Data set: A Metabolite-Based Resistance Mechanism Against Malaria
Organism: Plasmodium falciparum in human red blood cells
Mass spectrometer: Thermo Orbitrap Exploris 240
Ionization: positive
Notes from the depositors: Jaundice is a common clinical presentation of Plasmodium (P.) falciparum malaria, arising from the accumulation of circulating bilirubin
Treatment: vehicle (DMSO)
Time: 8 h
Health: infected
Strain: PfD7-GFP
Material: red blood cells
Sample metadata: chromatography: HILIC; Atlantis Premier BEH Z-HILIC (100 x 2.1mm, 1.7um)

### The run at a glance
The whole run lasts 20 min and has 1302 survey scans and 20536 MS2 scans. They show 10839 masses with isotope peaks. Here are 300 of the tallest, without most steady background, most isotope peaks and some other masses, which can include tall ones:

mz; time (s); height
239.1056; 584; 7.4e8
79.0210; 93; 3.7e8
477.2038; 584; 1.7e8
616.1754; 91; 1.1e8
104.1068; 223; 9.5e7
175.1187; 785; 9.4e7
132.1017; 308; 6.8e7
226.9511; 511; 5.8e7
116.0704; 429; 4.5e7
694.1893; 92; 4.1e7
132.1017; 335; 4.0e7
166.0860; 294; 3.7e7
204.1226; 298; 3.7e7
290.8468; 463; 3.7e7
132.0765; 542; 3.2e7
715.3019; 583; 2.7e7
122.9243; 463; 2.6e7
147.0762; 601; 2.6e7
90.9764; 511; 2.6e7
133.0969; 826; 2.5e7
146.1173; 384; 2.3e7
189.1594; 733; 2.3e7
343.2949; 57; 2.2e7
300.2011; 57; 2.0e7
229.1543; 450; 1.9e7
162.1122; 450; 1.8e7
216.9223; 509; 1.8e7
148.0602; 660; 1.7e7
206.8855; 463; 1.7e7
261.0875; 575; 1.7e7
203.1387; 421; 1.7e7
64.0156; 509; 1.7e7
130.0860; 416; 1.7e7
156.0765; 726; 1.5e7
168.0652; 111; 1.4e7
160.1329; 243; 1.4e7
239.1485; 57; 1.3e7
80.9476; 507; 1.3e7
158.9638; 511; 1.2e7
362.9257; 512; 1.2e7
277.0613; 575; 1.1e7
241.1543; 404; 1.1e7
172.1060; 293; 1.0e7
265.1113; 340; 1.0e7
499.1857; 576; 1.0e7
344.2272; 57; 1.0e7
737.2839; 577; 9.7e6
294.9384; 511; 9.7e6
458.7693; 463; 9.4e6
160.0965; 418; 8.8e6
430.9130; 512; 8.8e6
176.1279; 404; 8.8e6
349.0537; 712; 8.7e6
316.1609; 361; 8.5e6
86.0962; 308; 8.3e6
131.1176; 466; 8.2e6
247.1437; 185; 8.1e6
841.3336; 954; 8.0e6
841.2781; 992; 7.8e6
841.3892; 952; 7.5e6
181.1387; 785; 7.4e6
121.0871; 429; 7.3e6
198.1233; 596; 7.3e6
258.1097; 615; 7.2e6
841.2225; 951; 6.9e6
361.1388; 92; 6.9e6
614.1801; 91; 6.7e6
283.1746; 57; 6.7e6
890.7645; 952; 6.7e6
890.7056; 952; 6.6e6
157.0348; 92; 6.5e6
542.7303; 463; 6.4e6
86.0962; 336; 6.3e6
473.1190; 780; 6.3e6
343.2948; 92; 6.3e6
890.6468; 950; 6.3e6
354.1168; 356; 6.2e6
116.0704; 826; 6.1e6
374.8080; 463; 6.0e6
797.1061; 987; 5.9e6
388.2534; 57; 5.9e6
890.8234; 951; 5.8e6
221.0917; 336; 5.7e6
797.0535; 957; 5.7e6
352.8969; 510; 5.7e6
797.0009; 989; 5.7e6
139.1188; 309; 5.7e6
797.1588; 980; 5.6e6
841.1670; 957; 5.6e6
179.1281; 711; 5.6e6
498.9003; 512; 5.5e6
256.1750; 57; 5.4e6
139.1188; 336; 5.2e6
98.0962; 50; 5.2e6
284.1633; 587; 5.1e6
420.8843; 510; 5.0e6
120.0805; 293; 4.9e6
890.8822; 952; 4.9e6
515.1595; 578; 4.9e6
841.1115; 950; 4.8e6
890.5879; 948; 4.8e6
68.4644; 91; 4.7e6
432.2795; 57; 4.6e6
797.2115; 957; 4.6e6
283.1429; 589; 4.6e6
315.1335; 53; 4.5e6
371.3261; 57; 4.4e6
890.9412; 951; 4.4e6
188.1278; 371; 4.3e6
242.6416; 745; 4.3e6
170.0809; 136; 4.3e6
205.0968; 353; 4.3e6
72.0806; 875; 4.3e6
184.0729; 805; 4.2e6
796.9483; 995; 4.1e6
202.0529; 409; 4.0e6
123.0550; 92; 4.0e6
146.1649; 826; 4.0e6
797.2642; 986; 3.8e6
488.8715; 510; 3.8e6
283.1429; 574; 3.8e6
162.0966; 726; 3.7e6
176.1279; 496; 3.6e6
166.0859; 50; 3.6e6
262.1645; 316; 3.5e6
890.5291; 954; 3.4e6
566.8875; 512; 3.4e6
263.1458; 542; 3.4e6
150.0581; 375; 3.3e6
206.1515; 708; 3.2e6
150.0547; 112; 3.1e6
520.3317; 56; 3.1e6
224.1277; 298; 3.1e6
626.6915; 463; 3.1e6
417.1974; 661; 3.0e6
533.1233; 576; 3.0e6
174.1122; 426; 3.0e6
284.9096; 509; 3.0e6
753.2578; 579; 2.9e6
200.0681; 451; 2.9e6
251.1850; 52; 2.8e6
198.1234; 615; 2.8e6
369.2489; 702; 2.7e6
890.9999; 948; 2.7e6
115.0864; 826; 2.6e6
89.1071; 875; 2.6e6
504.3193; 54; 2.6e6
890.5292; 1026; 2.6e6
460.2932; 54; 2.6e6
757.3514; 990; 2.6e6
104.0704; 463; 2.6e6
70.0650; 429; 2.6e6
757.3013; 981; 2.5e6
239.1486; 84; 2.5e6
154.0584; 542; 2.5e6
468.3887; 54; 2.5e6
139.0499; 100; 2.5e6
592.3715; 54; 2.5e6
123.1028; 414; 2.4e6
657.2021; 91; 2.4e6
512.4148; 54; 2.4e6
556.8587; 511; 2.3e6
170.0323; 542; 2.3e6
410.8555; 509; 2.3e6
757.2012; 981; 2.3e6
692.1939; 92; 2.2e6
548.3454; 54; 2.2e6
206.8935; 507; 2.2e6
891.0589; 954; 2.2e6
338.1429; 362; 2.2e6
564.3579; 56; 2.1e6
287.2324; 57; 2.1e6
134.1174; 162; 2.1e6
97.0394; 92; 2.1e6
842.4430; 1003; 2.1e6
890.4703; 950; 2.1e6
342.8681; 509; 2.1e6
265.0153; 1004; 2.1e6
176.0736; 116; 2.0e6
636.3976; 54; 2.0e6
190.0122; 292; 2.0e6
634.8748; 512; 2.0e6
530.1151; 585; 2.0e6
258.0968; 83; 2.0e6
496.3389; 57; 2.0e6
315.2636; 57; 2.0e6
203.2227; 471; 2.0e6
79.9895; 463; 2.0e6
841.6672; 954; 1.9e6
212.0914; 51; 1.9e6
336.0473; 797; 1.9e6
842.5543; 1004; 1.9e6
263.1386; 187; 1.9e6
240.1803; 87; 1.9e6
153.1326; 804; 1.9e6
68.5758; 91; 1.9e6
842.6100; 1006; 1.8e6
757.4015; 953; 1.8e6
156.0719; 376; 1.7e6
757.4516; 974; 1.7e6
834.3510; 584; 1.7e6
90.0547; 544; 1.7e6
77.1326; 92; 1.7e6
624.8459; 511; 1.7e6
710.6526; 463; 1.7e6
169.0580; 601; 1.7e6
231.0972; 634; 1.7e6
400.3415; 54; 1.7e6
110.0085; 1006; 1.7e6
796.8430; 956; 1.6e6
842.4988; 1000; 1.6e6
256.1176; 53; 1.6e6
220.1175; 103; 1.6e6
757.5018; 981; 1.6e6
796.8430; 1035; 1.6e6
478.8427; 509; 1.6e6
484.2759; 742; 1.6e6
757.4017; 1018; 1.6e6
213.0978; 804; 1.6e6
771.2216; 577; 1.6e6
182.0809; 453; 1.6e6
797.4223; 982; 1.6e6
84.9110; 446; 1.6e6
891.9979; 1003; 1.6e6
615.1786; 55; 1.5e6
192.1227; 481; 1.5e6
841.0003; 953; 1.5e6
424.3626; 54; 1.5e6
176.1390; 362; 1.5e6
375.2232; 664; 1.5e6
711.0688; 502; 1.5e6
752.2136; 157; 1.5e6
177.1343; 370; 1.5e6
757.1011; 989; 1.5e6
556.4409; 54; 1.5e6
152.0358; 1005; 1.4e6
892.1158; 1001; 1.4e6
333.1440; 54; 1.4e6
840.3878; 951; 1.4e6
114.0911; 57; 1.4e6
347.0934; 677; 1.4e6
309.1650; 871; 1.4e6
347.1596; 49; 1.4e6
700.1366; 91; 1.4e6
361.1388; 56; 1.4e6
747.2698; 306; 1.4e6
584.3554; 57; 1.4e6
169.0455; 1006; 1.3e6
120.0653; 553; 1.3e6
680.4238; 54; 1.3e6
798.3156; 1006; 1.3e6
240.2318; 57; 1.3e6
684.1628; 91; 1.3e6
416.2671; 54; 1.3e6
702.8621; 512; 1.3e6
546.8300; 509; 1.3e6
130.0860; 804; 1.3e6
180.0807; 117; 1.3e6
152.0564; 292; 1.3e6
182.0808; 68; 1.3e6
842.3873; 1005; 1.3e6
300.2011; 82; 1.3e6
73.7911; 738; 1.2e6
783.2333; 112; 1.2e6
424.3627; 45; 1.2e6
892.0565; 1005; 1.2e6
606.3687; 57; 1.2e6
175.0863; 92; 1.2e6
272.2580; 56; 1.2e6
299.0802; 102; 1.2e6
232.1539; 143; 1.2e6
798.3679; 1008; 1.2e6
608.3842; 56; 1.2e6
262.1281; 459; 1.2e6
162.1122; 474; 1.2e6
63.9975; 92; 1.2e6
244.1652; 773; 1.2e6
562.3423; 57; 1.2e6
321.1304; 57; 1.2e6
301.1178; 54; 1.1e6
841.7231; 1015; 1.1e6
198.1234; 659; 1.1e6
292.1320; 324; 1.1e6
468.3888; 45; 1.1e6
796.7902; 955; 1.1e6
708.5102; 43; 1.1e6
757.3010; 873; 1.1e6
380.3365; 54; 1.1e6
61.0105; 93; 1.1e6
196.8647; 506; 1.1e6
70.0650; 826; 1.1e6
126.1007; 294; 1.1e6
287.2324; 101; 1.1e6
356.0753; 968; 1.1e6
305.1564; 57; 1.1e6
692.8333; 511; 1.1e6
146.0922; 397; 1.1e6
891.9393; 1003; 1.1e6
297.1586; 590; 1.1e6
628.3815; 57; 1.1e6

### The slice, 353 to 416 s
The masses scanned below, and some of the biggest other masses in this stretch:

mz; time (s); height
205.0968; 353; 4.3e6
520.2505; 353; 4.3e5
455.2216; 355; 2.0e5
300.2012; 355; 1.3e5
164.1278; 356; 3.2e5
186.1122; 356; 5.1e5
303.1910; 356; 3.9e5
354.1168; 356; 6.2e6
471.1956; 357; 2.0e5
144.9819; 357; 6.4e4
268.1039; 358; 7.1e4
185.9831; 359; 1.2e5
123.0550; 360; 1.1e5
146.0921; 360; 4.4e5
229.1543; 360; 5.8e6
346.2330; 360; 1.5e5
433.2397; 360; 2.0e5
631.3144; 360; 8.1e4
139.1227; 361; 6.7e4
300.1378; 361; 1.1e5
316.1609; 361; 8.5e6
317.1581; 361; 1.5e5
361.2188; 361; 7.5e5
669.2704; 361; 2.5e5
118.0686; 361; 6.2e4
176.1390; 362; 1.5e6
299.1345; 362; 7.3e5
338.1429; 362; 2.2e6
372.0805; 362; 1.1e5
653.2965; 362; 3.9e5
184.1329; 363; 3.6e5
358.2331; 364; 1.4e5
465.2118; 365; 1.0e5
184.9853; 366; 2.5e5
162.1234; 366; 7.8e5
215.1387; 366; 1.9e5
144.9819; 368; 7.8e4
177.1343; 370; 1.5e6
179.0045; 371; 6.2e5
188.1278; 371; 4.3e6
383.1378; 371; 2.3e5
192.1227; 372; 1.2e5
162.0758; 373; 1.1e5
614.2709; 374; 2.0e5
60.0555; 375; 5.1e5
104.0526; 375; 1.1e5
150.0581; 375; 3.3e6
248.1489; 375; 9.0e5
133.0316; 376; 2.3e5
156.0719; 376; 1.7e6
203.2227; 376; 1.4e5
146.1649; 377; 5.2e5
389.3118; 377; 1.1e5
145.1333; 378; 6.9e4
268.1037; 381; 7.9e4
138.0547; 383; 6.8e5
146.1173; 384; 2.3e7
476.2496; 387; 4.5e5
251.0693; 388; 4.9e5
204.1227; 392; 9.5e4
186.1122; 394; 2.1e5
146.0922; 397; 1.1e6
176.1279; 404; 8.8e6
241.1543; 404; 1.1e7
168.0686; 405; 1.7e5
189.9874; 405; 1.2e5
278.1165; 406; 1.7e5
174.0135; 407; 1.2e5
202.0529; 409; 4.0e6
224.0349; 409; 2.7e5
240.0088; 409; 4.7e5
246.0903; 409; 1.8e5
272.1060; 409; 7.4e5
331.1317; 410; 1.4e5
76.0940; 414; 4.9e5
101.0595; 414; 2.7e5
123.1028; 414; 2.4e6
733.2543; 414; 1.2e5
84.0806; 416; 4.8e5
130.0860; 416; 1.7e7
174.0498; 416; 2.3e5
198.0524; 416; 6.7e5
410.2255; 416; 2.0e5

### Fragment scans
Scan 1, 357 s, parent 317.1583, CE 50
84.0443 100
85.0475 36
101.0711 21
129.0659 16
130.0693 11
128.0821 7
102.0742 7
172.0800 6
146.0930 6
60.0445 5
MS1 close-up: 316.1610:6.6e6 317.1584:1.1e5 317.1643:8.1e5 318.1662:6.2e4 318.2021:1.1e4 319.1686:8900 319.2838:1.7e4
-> Small ions: 129.0659 C5H9N2O2+, 128.0821 C5H10N3O+, 101.0711 C4H9N2O+, 84.0443 C4H6NO+, 60.0445 C2H6NO+. Possible markers: 84.0443 (glutamate or glutamine fragment). Formula: undetermined. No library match. The spectrum may be mixed.

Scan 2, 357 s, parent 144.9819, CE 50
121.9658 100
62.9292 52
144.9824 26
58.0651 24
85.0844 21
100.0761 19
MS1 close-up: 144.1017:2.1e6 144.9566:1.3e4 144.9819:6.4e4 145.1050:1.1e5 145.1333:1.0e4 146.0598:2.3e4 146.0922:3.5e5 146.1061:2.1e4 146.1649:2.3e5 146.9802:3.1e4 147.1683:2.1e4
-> Reads as inorganic or metal-containing ion. A better scan would help confirm this. Confidence 0.78. The spectrum may be mixed.

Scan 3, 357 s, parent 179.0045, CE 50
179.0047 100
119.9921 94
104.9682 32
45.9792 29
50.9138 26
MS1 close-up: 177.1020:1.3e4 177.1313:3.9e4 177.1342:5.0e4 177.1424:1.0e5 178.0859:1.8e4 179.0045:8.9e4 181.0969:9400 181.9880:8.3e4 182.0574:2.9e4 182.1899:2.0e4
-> Reads as inorganic or metal-containing ion. Confidence 0.65.

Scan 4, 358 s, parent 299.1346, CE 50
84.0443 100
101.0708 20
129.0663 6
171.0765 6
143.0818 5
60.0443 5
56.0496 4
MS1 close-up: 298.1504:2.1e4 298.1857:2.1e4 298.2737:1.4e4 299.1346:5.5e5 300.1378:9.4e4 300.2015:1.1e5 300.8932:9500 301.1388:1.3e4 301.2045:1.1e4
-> Ion C12H19N4O5+, likely [M+H]+ of C12H18N4O5; structure open. Confidence 0.74. Likely class: Carboxylic acids and derivatives.
Structure candidates for C12H18N4O5 [M+H]+, most likely first: CC(=O)NC(CCC(N)=O)C(=O)NC1CCC(=O)NC1=O (in silico): 16% | CC(=O)NC(CCC(N)=O)C(=O)NC(=O)C1CCC(=O)N1 (in silico): 3% | something else: 81%
Peak assignments: m/z 56.0496 C3H6N+ | m/z 60.0443 C2H6NO+ | m/z 84.0443 C4H6NO+ | m/z 101.0708 C4H9N2O+ | m/z 129.0663 C5H9N2O2+ | m/z 143.0818 C6H11N2O2+ | m/z 171.0765 C7H11N2O3+

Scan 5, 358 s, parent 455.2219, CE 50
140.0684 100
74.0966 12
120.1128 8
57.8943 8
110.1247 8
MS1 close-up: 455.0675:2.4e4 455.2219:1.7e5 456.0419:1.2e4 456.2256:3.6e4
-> Small ions: 120.1128 C4H14N3O+, 74.0966 C4H12N+. Formula: undetermined. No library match.

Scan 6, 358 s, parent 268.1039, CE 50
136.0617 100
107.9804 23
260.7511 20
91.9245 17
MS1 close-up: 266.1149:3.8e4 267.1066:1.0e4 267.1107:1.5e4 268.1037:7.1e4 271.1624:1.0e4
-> Ion formula probably C10H14N5O4+. Confidence 0.52.
Structure candidates for C10H13N5O4 [M+H]+, most likely first: 2-(hydroxymethyl)-5-(2-imino-1H-purin-9-yl)oxolane-3,4-diol, N=c1nc2c(c[nH]1)ncn2C1OC(CO)C(O)C1O: 14% | something else: 86%
Peak assignments: m/z 136.0617 C5H6N5+

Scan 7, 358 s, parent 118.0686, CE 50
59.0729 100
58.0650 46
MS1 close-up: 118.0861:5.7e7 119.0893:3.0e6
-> Ion formula probably C5H12NS+. Confidence 0.59. The spectrum may be mixed.
Peak assignments: m/z 58.0650 C3H8N+

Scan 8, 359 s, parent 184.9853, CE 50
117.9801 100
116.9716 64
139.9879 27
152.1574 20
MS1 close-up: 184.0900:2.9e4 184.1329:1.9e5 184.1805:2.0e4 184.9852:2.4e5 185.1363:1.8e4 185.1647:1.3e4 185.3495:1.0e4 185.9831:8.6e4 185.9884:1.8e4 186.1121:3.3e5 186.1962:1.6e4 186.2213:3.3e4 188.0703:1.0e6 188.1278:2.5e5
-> Reads as inorganic or metal-containing ion. Confidence 0.65.

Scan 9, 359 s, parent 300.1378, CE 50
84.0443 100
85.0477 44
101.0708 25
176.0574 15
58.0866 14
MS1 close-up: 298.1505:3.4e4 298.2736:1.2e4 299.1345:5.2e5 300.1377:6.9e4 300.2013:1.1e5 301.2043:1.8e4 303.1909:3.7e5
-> Composition C12H19N4O5+; not identified further. Confidence 0.97. Likely class: Carboxylic acids and derivatives. The selected precursor is its M+1 isotope peak. The spectrum may be mixed.

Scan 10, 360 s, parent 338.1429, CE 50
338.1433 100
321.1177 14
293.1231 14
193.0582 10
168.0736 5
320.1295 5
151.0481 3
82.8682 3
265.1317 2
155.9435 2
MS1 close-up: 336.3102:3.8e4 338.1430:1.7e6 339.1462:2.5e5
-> Composition C12H21N5NaO5+; not identified further.

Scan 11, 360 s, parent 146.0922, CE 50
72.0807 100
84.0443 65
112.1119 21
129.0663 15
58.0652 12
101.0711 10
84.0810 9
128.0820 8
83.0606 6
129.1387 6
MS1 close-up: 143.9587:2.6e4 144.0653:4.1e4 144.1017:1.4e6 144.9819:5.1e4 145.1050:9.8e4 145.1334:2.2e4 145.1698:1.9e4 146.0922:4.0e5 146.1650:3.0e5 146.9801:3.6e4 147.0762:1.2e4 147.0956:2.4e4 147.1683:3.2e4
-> Composition C5H12N3O2+; not identified further. Confidence 1.00. Likely class: Carboxylic acids and derivatives.
Peak assignments: m/z 58.0652 C3H8N+ | m/z 72.0807 C4H10N+ | m/z 83.0606 C4H7N2+ | m/z 84.0443 C4H6NO+ | m/z 101.0711 C4H9N2O+ | m/z 128.0820 C5H10N3O+ | m/z 129.0663 C5H9N2O2+

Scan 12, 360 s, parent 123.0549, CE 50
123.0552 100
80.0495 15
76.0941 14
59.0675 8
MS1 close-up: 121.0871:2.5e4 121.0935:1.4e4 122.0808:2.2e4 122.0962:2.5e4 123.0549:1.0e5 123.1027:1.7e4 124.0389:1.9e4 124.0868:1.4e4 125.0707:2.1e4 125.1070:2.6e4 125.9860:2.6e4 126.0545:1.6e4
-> Ion C6H7N2O+, likely [M+H]+ of C6H6N2O; structure open.

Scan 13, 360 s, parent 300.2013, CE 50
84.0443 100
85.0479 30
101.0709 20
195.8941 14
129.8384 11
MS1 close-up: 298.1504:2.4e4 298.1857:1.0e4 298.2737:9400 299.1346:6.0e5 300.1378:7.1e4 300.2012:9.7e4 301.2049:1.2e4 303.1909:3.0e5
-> Ion formula probably C12H30NO7+. This ion alone may not settle the call. Confidence 0.75.

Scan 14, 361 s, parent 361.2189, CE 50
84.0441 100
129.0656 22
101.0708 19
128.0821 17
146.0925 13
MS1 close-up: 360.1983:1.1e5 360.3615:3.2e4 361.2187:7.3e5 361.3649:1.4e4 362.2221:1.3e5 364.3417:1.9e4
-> Best formula C14H28N6O5 as [M+H]+; not identified further.
Peak assignments: m/z 84.0441 C4H6NO+ | m/z 101.0708 C4H9N2O+ | m/z 128.0821 C5H10N3O+ | m/z 129.0656 C5H9N2O2+ | m/z 146.0925 C5H12N3O2+

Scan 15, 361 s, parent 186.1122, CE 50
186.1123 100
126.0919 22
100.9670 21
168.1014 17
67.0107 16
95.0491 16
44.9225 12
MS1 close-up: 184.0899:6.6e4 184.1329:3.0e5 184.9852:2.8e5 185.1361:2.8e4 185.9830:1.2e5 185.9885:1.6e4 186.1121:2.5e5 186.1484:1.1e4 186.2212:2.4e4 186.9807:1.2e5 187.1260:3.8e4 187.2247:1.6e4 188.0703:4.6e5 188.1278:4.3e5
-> Ion C9H16NO3+, likely [M+H]+ of C9H15NO3; structure open. Confidence 0.73.
Structure candidates for C9H15NO3 [M+H]+, most likely first: Ecgonine, CN1C2CCC1C(C(=O)O)C(O)C2: 20% | Bao gong teng A, CC(=O)OC1CC2NC1CCC2O: 3% | something else: 77%
Peak assignments: m/z 95.0491 C6H7O+ | m/z 126.0919 C7H12NO+ | m/z 168.1014 C9H14NO2+ | m/z 186.1123 C9H16NO3+ (precursor)

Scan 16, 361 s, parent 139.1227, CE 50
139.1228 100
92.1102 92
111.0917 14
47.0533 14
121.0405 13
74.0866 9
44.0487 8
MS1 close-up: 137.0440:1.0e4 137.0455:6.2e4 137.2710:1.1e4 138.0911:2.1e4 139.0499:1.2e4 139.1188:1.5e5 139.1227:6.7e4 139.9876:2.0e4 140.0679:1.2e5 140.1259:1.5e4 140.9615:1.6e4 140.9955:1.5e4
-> Composition C8H15N2+; not identified further. A better scan would help confirm this. Much of the strong signal is not assigned to this ion. The spectrum may be mixed.

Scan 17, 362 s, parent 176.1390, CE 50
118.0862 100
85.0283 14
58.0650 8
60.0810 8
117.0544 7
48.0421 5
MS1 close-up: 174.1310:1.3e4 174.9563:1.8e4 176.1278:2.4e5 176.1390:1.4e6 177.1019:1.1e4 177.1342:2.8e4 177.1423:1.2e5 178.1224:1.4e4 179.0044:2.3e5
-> Ion formula probably C7H18N3O2+. Confidence 0.83.
Peak assignments: m/z 58.0650 C3H8N+ | m/z 60.0810 C3H10N+ | m/z 85.0283 C4H5O2+ | m/z 118.0862 C5H12NO2+

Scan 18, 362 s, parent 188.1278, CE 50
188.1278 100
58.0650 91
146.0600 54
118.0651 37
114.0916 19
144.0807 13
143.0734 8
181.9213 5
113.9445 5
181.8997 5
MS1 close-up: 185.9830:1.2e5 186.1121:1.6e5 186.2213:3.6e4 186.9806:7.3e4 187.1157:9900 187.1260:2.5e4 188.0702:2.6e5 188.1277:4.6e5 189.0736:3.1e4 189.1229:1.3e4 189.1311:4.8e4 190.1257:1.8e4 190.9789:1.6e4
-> Ion formula probably C9H18NO3+. Confidence 0.86.
Peak assignments: m/z 58.0650 C3H8N+ | m/z 114.0916 C6H12NO+ | m/z 118.0651 C8H8N+ | m/z 188.1278 C9H18NO3+ (precursor)

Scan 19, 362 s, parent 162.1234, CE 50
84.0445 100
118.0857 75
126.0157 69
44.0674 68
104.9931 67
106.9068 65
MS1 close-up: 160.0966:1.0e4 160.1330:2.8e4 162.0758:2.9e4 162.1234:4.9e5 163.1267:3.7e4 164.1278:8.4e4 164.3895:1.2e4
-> Ion formula probably C6H16N3O2+. Much of the strong signal is not assigned to this ion.

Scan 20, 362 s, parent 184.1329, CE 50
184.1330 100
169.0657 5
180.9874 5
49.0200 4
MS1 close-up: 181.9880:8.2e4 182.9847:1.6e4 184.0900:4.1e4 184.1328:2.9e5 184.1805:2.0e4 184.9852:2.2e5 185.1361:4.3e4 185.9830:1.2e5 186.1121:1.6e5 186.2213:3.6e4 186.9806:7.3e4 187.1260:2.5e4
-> Ion formula probably C10H18NO2+.

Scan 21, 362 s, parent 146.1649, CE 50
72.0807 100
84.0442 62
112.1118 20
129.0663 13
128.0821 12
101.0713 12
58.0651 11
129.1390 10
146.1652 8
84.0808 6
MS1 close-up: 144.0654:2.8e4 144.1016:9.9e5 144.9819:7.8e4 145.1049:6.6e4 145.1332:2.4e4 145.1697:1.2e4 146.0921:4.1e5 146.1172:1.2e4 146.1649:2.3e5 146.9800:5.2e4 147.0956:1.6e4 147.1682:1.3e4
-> [M+H]+ of C7H19N3, probably spermidine, NCCCCNCCCN. Much of the strong signal is not assigned to this ion. The spectrum may be mixed.

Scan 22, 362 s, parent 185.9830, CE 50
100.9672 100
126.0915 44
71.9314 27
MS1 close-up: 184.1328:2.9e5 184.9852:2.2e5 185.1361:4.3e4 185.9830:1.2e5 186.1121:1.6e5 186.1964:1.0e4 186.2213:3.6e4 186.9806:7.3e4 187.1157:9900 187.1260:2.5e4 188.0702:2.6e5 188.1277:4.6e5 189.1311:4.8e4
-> Reads as inorganic or metal-containing ion. A better scan would help confirm this. Confidence 0.78. The spectrum may be mixed.

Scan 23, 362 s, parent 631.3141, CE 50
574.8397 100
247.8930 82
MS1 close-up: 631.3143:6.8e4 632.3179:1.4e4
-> Ion formula probably C24H43N10O10+. This ion alone may not settle the call. Much of the strong signal is not assigned to this ion.

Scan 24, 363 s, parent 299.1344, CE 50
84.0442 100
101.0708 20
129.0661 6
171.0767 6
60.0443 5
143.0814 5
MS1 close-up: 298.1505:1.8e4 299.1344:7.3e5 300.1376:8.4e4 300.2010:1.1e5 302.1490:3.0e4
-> Composition C12H19N4O5+; not identified further. Confidence 0.99. Likely class: Carboxylic acids and derivatives.
Peak assignments: m/z 60.0443 C2H6NO+ | m/z 84.0442 C4H6NO+ | m/z 101.0708 C4H9N2O+ | m/z 129.0661 C5H9N2O2+ | m/z 143.0814 C6H11N2O2+ | m/z 171.0767 C7H11N2O3+

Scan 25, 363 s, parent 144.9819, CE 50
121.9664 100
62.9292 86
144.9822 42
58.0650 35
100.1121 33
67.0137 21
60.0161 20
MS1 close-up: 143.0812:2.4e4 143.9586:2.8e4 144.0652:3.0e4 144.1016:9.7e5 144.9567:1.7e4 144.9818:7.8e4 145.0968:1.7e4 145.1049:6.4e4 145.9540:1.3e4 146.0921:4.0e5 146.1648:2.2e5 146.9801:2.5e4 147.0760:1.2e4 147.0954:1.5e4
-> Reads as inorganic or metal-containing ion. A better scan would help confirm this. Confidence 0.78. The spectrum may be mixed.

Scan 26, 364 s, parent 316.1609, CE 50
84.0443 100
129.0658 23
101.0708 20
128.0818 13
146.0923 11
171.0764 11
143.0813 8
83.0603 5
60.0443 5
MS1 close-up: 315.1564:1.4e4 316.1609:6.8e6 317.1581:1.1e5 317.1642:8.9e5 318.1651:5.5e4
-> Appears at about the same time as scan 10, and the two masses fit one molecule, C12H21N5O5, as [M+Na]+ there and [M+H]+ here. Likely N2-Acetyl-glutaminyl-glutamamide, CC(=O)NC(CCC(N)=O)C(=O)NC(CCC(N)=O)C(N)=O or a close isomer (C12H21N5O5, [M+H]+). Confidence 0.78. Likely class: Carboxylic acids and derivatives.
Peak assignments: m/z 60.0443 C2H6NO+ | m/z 83.0603 C4H7N2+ | m/z 84.0443 C4H6NO+ | m/z 101.0708 C4H9N2O+ | m/z 128.0818 C5H10N3O+ | m/z 129.0658 C5H9N2O2+ | m/z 143.0813 C6H11N2O2+ | m/z 146.0923 C5H12N3O2+ | m/z 171.0764 C7H11N2O3+

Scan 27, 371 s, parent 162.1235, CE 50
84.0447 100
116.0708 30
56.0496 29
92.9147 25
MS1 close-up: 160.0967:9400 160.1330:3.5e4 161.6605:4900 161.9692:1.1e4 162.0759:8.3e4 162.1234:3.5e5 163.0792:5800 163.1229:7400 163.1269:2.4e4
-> Composition C6H16N3O2+; not identified further. Confidence 0.98.
Peak assignments: m/z 56.0496 C3H6N+ | m/z 84.0447 C4H6NO+ | m/z 116.0708 C5H10NO2+

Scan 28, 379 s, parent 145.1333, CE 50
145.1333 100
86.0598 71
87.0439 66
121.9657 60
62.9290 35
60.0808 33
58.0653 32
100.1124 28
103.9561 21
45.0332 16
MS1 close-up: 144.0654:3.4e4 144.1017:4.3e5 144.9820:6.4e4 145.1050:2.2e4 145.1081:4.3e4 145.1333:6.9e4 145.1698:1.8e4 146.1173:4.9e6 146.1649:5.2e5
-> Composition C7H17N2O+; not identified further. Confidence 0.99.
Structure candidates for C7H17N2O [M]+, most likely first: [2-(ethylamino)-2-oxoethyl]-trimethylazanium, CCNC(=O)C[N+](C)(C)C: 16% | 4-aminobutanoyl(trimethyl)azanium, C[N+](C)(C)C(=O)CCCN: 6% | [2-(dimethylamino)-2-oxoethyl]-trimethylazanium, CN(C)C(=O)C[N+](C)(C)C: 5% | [(2S)-1-amino-1-oxobutan-2-yl]-trimethylazanium, CCC(C(N)=O)[N+](C)(C)C: 4% | something else: 69%
Peak assignments: m/z 45.0332 C2H5O+ | m/z 58.0653 C3H8N+ | m/z 60.0808 C3H10N+ | m/z 86.0598 C4H8NO+ | m/z 100.1124 C6H14N+ | m/z 145.1333 C7H17N2O+ (precursor)

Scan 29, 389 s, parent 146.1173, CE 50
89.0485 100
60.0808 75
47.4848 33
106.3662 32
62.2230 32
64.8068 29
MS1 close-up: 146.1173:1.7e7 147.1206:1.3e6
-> Composition C7H16NO2+; not identified further. A better scan would help confirm this.

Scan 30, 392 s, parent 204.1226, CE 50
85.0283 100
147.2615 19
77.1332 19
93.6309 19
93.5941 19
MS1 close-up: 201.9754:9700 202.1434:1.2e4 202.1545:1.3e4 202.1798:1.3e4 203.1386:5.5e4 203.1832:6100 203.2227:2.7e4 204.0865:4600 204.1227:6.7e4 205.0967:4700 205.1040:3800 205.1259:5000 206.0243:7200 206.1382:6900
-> Composition C9H18NO4+; not identified further. A better scan would help confirm this. Confidence 0.98.
Peak assignments: m/z 85.0283 C4H5O2+

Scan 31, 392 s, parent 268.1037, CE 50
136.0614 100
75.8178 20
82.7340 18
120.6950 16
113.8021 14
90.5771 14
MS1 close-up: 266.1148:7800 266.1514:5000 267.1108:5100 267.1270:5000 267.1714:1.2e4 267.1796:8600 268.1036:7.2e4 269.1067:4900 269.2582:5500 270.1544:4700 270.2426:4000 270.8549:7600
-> Composition C10H14N5O4+; not identified further. A better scan would help confirm this. Confidence 0.94.
Structure candidates for C10H13N5O4 [M+H]+, most likely first: 2-(hydroxymethyl)-5-(2-imino-1H-purin-9-yl)oxolane-3,4-diol, N=c1nc2c(c[nH]1)ncn2C1OC(CO)C(O)C1O: 13% | Adenosine, Nc1ncnc2c1ncn2C1OC(CO)C(O)C1O: 4% | 2-(6-aminopurin-9-yl)oxane-3,4,5-triol, Nc1ncnc2c1ncn2C1OCC(O)C(O)C1O: 4% | something else: 79%
Peak assignments: m/z 136.0614 C5H6N5+

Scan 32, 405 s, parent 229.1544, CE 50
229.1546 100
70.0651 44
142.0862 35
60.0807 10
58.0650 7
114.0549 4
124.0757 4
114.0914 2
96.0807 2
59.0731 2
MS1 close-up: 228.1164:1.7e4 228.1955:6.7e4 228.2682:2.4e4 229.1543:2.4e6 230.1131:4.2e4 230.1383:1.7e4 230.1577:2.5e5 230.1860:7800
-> [M]+ of C11H21N2O3; a weak lead is Tmap, CC(C(=O)N1CCCC1C(=O)[O-])[N+](C)(C)C or something close to it. Confidence 0.51. Likely class: Carboxylic acids and derivatives.
Structure candidates for C11H20N2O3 [M]+, most likely first: Tmap, CC(C(=O)N1CCCC1C(=O)[O-])[N+](C)(C)C: 41% | something else: 59%
Peak assignments: m/z 58.0650 C3H8N+ | m/z 60.0807 C3H10N+ | m/z 70.0651 C4H8N+ | m/z 96.0807 C6H10N+ | m/z 114.0549 C5H8NO2+ | m/z 114.0914 C6H12NO+ | m/z 124.0757 C7H10NO+ | m/z 142.0862 C7H12NO2+ | m/z 229.1546 C11H21N2O3+ (precursor)

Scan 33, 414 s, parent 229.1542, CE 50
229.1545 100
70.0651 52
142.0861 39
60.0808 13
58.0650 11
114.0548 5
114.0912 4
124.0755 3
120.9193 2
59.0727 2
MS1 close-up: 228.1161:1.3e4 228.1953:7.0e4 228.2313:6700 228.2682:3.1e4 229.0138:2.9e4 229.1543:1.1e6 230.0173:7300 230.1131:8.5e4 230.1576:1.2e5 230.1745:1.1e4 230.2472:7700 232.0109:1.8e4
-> Tentatively Tmap, CC(C(=O)N1CCCC1C(=O)[O-])[N+](C)(C)C (C11H21N2O3, [M]+). Confidence 0.69. Likely class: Carboxylic acids and derivatives.
Structure candidates for C11H20N2O3 [M]+, most likely first: Tmap, CC(C(=O)N1CCCC1C(=O)[O-])[N+](C)(C)C: 69% | something else: 31%
Peak assignments: m/z 58.0650 C3H8N+ | m/z 60.0808 C3H10N+ | m/z 70.0651 C4H8N+ | m/z 114.0548 C5H8NO2+ | m/z 114.0912 C6H12NO+ | m/z 124.0755 C7H10NO+ | m/z 142.0861 C7H12NO2+ | m/z 229.1545 C11H21N2O3+ (precursor)

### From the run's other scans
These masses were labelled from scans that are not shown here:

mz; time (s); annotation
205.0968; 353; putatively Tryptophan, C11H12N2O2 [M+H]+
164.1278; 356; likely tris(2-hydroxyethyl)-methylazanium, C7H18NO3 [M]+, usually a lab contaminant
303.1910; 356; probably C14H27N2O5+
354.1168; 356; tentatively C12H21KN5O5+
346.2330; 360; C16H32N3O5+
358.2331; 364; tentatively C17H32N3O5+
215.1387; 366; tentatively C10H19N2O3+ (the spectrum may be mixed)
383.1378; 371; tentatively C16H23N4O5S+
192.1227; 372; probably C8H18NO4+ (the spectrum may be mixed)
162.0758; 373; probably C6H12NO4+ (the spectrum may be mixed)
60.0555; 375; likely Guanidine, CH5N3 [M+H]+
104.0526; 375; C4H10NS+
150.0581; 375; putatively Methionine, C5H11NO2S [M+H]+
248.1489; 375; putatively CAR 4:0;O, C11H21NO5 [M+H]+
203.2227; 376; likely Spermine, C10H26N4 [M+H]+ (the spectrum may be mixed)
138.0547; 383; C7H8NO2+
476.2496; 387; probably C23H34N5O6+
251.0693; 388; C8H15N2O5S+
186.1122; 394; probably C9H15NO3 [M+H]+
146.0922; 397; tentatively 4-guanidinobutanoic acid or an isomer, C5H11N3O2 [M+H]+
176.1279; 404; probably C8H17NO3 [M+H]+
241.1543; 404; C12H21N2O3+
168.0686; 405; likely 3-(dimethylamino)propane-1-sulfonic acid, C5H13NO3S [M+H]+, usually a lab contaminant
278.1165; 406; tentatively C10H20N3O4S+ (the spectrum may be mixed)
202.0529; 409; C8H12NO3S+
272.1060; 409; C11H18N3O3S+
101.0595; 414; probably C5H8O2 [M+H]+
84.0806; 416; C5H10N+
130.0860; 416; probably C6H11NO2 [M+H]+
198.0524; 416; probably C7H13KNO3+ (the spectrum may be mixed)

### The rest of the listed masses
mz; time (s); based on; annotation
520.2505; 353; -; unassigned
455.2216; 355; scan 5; unassigned
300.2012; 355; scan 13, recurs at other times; tentatively C12H30NO7+ (perhaps background, or a peak's tail)
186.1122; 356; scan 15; probably C9H15NO3 [M+H]+
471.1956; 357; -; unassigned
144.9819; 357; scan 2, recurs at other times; probably an inorganic or metal-containing ion (perhaps background, or a peak's tail)
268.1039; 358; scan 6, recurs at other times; tentatively C10H14N5O4+ (perhaps background, or a peak's tail)
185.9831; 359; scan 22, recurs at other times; probably an inorganic or metal-containing ion (perhaps background, or a peak's tail)
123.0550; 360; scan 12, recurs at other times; probably C6H6N2O [M+H]+ (perhaps background, or a peak's tail)
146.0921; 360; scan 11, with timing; C5H12N3O2+, probably an in-source fragment of the molecule that gives 316.1609 (likely N2-Acetyl-glutaminyl-glutamamide or an isomer)
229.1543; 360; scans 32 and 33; tentatively Tmap or an isomer, C11H21N2O3 [M]+
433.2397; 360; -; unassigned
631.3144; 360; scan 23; tentatively C24H43N10O10+ (the spectrum may be mixed)
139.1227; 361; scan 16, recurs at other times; probably C8H15N2+ (the spectrum may be mixed) (perhaps background, or a peak's tail)
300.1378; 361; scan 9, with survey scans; probably an isotope peak of 299.1345
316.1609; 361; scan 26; likely N2-Acetyl-glutaminyl-glutamamide or an isomer, C12H21N5O5 [M+H]+
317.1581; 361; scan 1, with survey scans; probably an isotope peak of 316.1609
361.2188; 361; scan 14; probably C14H28N6O5 [M+H]+
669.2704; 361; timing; probably [2M+K]+ of the molecule that gives 316.1609 (likely N2-Acetyl-glutaminyl-glutamamide or an isomer)
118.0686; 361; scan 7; tentatively C5H12NS+ (the spectrum may be mixed)
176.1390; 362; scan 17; tentatively C7H18N3O2+
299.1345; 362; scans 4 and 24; probably C12H18N4O5 [M+H]+
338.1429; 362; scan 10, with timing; probably [M+Na]+ of the molecule that gives 316.1609 (likely N2-Acetyl-glutaminyl-glutamamide or an isomer)
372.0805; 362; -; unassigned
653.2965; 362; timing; probably [2M+Na]+ of the molecule that gives 316.1609 (likely N2-Acetyl-glutaminyl-glutamamide or an isomer)
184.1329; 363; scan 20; tentatively C10H18NO2+
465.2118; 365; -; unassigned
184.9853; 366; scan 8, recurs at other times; probably an inorganic or metal-containing ion (perhaps background, or a peak's tail)
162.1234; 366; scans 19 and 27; tentatively C6H16N3O2+ (the spectrum may be mixed)
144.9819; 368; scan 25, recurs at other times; probably an inorganic or metal-containing ion (perhaps background, or a peak's tail)
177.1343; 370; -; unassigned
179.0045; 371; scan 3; probably an inorganic or metal-containing ion
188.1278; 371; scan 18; tentatively C9H18NO3+
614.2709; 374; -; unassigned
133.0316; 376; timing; probably [M+H-NH3]+ of the molecule that gives 150.0581 (putatively Methionine)
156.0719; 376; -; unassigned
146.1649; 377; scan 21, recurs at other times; likely spermidine, C7H19N3 [M+H]+ (the spectrum may be mixed) (perhaps background, or a peak's tail)
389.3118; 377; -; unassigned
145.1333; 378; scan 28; C7H17N2O+
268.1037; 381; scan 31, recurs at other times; probably C10H14N5O4+ (perhaps background, or a peak's tail)
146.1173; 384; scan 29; probably C7H16NO2+
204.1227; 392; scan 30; probably C9H18NO4+
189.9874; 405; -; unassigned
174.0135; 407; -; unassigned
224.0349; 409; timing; probably [M+Na]+ of the molecule that gives 202.0529 (C8H11NO3S)
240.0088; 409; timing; probably [M+K]+ of the molecule that gives 202.0529 (C8H11NO3S)
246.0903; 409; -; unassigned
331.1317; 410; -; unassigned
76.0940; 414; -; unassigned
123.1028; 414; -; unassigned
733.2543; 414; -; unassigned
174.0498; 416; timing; probably [M+2Na-H]+ of the molecule that gives 130.0860 (C6H11NO2)
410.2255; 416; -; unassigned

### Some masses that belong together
- At 361 s, 5 masses probably come from one molecule, likely N2-Acetyl-glutaminyl-glutamamide or an isomer (C12H21N5O5): 316.1609 [M+H]+, 338.1429 [M+Na]+, 653.2965 [2M+Na]+, 669.2704 [2M+K]+ and 146.0921 fragment.
- At 375 s, 2 masses probably come from one molecule, putatively Methionine (C5H11NO2S): 150.0581 [M+H]+ and 133.0316 [M+H-NH3]+.
- At 409 s, 3 masses probably come from one molecule, C8H11NO3S: 202.0529 [M+H]+, 224.0349 [M+Na]+ and 240.0088 [M+K]+.
- At 416 s, 2 masses probably come from one molecule, C6H11NO2: 130.0860 [M+H]+ and 174.0498 [M+2Na-H]+.